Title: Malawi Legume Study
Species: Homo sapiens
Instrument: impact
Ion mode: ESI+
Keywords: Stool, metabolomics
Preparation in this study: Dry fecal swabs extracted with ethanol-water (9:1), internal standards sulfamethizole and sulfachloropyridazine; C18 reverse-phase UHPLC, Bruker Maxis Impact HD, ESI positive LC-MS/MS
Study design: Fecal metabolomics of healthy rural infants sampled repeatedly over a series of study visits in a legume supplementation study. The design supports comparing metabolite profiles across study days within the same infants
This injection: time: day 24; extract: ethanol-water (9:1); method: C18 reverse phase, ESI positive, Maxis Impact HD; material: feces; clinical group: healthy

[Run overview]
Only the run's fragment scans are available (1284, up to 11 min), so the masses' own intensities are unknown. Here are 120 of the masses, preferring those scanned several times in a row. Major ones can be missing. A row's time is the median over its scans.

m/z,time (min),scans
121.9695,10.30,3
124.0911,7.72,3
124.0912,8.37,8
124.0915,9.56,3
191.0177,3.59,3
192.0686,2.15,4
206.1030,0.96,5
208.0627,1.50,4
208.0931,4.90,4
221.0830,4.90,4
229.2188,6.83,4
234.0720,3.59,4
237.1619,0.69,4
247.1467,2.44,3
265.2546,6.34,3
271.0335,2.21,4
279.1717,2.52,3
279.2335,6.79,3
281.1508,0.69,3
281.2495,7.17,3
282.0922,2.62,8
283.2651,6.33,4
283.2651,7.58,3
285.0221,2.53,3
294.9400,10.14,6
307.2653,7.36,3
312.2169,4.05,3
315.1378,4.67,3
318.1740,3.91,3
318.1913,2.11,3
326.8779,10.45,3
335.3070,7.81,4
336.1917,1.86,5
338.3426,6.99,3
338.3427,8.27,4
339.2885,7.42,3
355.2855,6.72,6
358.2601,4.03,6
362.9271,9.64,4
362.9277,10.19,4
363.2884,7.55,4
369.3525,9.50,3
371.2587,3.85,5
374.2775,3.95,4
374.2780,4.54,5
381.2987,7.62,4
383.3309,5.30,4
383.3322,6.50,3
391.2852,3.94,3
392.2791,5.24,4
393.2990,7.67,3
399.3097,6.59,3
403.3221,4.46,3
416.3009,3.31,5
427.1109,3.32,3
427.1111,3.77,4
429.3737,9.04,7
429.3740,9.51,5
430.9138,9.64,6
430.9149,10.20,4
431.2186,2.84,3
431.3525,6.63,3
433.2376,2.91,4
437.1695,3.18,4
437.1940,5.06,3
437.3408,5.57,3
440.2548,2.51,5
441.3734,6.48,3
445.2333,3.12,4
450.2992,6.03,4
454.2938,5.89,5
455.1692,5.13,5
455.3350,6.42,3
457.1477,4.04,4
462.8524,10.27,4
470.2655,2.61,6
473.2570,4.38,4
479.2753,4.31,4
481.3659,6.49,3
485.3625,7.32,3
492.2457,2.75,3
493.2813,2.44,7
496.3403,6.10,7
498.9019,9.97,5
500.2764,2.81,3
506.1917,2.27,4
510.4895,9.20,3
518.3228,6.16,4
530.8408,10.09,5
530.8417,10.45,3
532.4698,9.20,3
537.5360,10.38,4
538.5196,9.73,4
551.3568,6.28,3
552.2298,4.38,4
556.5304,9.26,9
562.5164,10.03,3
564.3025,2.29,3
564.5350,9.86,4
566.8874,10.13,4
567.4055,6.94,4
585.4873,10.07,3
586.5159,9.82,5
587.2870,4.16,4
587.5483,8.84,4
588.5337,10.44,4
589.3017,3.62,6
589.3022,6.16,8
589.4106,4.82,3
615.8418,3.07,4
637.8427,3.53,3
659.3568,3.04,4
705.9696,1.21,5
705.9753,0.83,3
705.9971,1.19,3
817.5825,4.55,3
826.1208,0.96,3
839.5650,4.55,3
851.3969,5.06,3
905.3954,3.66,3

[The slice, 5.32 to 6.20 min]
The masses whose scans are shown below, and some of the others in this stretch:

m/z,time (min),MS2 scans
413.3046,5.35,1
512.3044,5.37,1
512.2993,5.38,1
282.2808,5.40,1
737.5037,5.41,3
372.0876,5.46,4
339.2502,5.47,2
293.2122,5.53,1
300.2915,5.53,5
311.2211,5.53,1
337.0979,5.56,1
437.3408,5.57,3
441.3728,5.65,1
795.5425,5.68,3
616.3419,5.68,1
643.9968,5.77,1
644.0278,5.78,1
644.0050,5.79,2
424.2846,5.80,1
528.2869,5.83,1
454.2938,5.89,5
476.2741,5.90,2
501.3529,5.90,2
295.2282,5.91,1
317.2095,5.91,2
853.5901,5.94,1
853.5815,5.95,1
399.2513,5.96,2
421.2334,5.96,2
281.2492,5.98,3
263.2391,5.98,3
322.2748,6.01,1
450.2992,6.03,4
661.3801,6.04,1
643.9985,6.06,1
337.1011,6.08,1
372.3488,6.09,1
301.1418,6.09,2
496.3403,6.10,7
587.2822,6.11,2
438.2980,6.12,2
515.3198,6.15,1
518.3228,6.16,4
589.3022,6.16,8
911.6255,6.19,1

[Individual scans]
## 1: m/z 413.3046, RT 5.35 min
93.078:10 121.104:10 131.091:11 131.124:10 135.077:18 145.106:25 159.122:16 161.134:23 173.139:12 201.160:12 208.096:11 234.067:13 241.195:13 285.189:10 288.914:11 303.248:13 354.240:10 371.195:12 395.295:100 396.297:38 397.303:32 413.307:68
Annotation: Ion formula C27H41O3+; adduct and structure open.

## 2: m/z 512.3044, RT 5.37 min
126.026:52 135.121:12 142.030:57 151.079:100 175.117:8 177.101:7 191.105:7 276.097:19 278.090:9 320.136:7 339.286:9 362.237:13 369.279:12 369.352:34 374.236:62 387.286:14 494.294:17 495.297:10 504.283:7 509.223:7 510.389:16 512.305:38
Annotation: Ion formula probably C27H46NO6S+. Estimated probability 0.90.
Peaks:
  151.079: C6H15O2S+
  175.117: C9H19OS+
  191.105: C12H15O2+
  362.237: C18H36NO4S+
  369.279: C25H37O2+
  494.294: C27H44NO5S+ loss of H2O
  512.305: C27H46NO6S+ (precursor)

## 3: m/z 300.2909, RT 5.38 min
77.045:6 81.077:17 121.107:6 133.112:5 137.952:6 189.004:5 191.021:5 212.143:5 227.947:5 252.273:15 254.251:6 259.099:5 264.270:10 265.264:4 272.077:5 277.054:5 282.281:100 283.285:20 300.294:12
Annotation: C18H38NO2+; most likely C18H37NO2 as [M+H]+. No structure assigned. Estimated probability 0.90.
Peaks:
  264.270: C18H34N+ loss of 2 H2O
  282.281: C18H36NO+ loss of H2O

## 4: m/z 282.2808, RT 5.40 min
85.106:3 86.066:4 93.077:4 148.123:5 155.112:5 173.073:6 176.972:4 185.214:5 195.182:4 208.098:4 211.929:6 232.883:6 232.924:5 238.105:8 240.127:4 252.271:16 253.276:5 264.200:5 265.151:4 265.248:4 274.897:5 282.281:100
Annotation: Ion formula C18H36NO+; adduct and structure open. A better scan would help confirm this.

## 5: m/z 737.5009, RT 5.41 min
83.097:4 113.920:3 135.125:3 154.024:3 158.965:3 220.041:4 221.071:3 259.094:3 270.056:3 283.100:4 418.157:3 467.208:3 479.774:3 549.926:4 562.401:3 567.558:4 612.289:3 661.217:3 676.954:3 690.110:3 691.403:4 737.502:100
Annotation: Ion formula probably C36H74NaO13+. This ion alone may not settle the call.

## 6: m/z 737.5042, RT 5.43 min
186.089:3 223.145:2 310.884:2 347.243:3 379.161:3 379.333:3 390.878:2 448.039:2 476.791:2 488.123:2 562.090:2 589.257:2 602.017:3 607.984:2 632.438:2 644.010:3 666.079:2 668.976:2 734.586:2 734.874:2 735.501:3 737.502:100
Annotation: Ion formula probably C36H74NaO13+. This ion alone may not settle the call.

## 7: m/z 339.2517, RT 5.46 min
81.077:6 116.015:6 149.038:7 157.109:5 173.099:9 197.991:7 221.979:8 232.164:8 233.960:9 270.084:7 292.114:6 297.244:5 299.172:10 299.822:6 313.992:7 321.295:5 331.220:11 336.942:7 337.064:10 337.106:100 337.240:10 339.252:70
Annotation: Ion formula probably C18H36NaO4+. A better scan would help confirm this. Much of the strong signal is not assigned to this ion.

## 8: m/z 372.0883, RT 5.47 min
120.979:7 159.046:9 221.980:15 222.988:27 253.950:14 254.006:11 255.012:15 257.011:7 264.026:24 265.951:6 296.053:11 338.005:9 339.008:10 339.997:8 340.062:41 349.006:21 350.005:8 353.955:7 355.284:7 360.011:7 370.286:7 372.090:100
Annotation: Mass differences fit CH4O to 340.062. Tentative formulas, best first: C17H17F3NO3S+ 0.16.

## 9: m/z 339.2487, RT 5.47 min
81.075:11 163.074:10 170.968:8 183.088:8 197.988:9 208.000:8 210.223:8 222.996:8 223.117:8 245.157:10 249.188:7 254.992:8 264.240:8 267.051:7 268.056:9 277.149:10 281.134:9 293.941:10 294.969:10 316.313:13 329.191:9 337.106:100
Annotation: Ion formula probably C18H36NaO4+. A better scan would help confirm this. Much of the strong signal is not assigned to this ion.

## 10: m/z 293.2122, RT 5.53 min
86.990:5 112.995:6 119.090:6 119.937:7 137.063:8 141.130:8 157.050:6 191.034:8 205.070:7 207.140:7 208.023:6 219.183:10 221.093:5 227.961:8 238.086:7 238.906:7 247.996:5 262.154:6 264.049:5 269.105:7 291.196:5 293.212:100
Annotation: Ion formula probably C18H29O3+. A better scan would help confirm this.

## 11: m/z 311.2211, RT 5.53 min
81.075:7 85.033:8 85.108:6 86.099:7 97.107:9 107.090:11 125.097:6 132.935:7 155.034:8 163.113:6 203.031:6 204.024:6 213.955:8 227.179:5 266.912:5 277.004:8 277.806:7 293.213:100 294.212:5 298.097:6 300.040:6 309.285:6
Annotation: Tentatively the lipid FA 18:3;O2 (C18H30O4, [M+H]+). Estimated probability 0.58.
Peaks:
  125.097: C8H13O+
  155.034: C7H7O4+
  227.179: C17H23+
  293.213: C18H29O3+ loss of H2O

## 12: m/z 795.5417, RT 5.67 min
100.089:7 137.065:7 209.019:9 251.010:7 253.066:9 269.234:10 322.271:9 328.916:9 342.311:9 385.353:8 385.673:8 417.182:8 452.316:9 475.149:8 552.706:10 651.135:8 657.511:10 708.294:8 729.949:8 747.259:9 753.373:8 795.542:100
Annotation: Ion formula probably C39H80NaO14+. This ion alone may not settle the call.

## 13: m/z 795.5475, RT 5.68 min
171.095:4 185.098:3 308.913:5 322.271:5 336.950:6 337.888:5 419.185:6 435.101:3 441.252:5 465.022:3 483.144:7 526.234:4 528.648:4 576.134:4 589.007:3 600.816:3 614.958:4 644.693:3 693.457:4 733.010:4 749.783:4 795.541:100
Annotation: Ion formula probably C39H80NaO14+. This ion alone may not settle the call.

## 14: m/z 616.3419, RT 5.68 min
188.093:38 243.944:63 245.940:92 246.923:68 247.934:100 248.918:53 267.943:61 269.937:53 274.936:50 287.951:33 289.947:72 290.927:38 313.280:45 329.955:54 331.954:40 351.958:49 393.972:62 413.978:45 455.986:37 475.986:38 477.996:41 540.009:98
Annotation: Ion formula probably C27H55NO12P+. A better scan would help confirm this. Much of the strong signal is not assigned to this ion.

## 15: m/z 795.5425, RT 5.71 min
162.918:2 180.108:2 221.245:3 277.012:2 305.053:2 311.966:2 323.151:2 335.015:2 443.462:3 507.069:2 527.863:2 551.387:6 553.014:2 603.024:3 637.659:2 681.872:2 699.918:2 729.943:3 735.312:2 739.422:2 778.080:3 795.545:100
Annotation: Ion formula probably C39H80NaO14+. This ion alone may not settle the call.

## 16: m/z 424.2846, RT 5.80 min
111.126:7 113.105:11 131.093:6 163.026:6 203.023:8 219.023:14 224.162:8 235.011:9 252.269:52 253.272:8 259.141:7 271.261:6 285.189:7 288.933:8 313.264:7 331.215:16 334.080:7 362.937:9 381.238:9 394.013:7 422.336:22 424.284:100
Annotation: Ion formula probably C20H43NO6P+. A better scan would help confirm this.

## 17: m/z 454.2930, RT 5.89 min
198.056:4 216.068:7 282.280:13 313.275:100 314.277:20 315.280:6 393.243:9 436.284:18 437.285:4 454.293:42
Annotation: [M+H]+ of LPE 16:0, C21H44NO7P (rule-based lipid annotation).
Peaks:
  282.280: C18H36NO+
  313.275: C19H37O3+
  393.243: C19H38O6P+ loss of C2H7NO
  436.284: C21H43NO6P+ loss of H2O
  454.293: C21H45NO7P+ (precursor)

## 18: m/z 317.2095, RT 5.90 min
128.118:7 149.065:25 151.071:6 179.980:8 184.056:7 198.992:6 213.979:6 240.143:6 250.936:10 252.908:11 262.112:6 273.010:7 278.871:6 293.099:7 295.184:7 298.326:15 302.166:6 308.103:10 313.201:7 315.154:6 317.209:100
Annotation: Ion formula probably C20H29O3+. A better scan would help confirm this.

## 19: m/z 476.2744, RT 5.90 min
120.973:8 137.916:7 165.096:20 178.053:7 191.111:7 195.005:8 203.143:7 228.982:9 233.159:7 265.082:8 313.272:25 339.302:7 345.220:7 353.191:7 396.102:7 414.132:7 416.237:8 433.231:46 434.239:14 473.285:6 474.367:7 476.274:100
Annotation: Appears at about the same time as scan 17, and the two masses fit one molecule, C21H44NO7P, as [M+H]+ there and [M+Na]+ here. So this ion is probably C21H44NNaO7P+.
Peaks:
  203.143: C14H19O+
  313.272: C19H37O3+
  345.220: C18H34O4P+
  433.231: C19H39NaO7P+ loss of C2H5N
  476.274: C21H44NNaO7P+ (precursor)

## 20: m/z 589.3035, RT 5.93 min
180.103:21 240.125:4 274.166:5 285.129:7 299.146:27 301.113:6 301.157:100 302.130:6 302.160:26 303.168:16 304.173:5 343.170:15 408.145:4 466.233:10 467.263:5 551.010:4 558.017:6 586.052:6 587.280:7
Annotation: Ion formula probably C33H41N4O6+. Estimated probability 0.51.
Structure candidates for C33H40N4O6 [M+H]+, most likely first:
  CCC1=C(C)C(=Cc2[nH]c(Cc3[nH]c(C=C4NC(=O)C(C)=C4CC)c(C)c3CCC(=O)O)c(CCC(=O)O)c2C)NC1=O: 0.38
  none of these: 0.62
Peaks:
  180.103: C10H14NO2+
  274.166: C13H24NO5+
  285.129: C21H17O+
  301.113: C11H17N4O6+
  302.130: C19H16N3O+
  343.170: C24H23O2+
  408.145: C23H22NO6+
  466.233: C26H32N3O5+
  467.263: C26H35N4O4+

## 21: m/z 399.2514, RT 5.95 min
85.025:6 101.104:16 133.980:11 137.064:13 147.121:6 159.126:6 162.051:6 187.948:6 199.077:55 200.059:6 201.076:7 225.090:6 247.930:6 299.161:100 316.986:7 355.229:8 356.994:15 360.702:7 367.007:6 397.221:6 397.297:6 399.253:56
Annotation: C18H40O7P+; most likely C18H39O7P as [M+H]+. No structure assigned.

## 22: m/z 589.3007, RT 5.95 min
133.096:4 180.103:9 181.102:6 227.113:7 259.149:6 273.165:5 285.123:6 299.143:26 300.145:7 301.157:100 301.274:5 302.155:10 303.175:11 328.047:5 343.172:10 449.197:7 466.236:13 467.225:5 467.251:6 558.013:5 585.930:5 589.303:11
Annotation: Ion formula probably C33H41N4O6+. A better scan would help confirm this. Estimated probability 0.75.
Structure candidates for C33H40N4O6 [M+H]+, most likely first:
  C=CC1=C(C)C(CC2=NC(=Cc3[nH]c(CC4NC(=O)C(C)=C4CC)c(C)c3CCC(=O)O)C(CCC(=O)O)=C2C)NC1=O: 0.20
  none of these: 0.80
Peaks:
  133.096: C5H13N2O2+
  180.103: C10H14NO2+
  181.102: C14H13+
  227.113: C9H15N4O3+
  259.149: C20H19+
  273.165: C21H21+
  285.123: C16H17N2O3+
  299.143: C22H19O+
  302.155: C21H20NO+
  303.175: C22H23O+
  343.172: C24H23O2+
  449.197: C27H29O6+
  467.251: C27H35N2O5+
  589.303: C33H41N4O6+ (precursor)

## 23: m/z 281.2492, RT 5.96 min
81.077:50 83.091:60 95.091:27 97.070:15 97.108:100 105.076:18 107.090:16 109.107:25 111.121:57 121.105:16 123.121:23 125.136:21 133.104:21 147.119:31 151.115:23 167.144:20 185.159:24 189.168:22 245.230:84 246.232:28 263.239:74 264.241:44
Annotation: Ion formula C18H33O2+; adduct and structure open. Much of the strong signal is not assigned to this ion.

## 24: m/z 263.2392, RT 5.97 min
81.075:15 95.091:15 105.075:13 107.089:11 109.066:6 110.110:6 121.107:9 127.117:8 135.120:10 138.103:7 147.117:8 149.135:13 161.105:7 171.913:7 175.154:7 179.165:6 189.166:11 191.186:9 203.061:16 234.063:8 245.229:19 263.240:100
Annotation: Mass differences fit H2O to 245.229. Small ions: 147.117 C11H15+.

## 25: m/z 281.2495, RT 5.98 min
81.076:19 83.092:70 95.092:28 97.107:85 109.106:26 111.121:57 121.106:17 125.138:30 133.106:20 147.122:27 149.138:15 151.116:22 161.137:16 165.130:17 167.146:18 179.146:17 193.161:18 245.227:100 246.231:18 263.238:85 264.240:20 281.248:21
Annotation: Ion formula C18H33O2+; adduct and structure open. A better scan would help confirm this. Much of the strong signal is not assigned to this ion.

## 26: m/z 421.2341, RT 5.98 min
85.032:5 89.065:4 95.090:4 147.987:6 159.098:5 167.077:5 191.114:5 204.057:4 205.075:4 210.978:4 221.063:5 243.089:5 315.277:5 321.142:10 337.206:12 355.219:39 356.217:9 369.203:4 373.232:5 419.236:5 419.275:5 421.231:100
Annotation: Comes out with scan 21, and together they fit one molecule, C18H39O7P, as [M+H]+ there and [M+Na]+ here. The ion is then C18H39NaO7P+.

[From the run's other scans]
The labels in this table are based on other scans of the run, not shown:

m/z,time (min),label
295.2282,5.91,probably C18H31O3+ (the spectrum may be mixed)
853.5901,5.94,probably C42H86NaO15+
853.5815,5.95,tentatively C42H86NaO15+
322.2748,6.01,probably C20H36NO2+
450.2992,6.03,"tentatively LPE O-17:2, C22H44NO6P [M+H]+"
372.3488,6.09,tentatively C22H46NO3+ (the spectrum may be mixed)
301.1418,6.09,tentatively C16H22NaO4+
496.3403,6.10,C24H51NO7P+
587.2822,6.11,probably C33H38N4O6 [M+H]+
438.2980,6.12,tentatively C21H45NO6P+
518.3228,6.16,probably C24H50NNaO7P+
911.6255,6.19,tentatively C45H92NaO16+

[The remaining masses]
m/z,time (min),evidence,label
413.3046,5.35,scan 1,probably C27H41O3+
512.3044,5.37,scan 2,tentatively C27H46NO6S+
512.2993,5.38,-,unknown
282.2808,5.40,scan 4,probably C18H36NO+
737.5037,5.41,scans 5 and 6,tentatively C36H74NaO13+
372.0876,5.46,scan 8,unknown
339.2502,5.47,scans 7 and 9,tentatively C18H36NaO4+ (the spectrum may be mixed)
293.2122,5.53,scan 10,tentatively C18H29O3+
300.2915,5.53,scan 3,probably C18H37NO2 [M+H]+
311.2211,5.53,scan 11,"tentatively FA 18:3;O2, C18H30O4 [M+H]+"
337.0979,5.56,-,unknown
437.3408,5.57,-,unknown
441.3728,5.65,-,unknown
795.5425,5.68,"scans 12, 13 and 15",tentatively C39H80NaO14+
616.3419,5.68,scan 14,tentatively C27H55NO12P+ (the spectrum may be mixed)
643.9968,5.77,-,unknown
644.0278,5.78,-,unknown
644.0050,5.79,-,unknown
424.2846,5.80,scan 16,tentatively C20H43NO6P+
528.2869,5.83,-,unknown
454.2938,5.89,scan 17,"LPE 16:0, C21H44NO7P [M+H]+"
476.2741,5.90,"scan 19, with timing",probably [M+Na]+ of the molecule that gives 454.2938 (LPE 16:0)
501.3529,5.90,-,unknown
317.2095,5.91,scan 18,tentatively C20H29O3+
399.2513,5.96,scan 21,probably C18H39O7P [M+H]+
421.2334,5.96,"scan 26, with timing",probably [M+Na]+ of the molecule that gives 399.2513 (C18H39O7P)
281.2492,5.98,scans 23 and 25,probably C18H33O2+ (the spectrum may be mixed)
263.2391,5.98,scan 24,unknown
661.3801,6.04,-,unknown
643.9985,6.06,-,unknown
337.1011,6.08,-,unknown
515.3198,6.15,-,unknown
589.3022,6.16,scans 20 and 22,tentatively C33H41N4O6+

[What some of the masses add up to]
- At 5.89 min, 2 masses probably come from one molecule, LPE 16:0 (C21H44NO7P): 454.2938 [M+H]+ and 476.2741 [M+Na]+.
- At 5.96 min, 2 masses probably come from one molecule, C18H39O7P: 399.2513 [M+H]+ and 421.2334 [M+Na]+.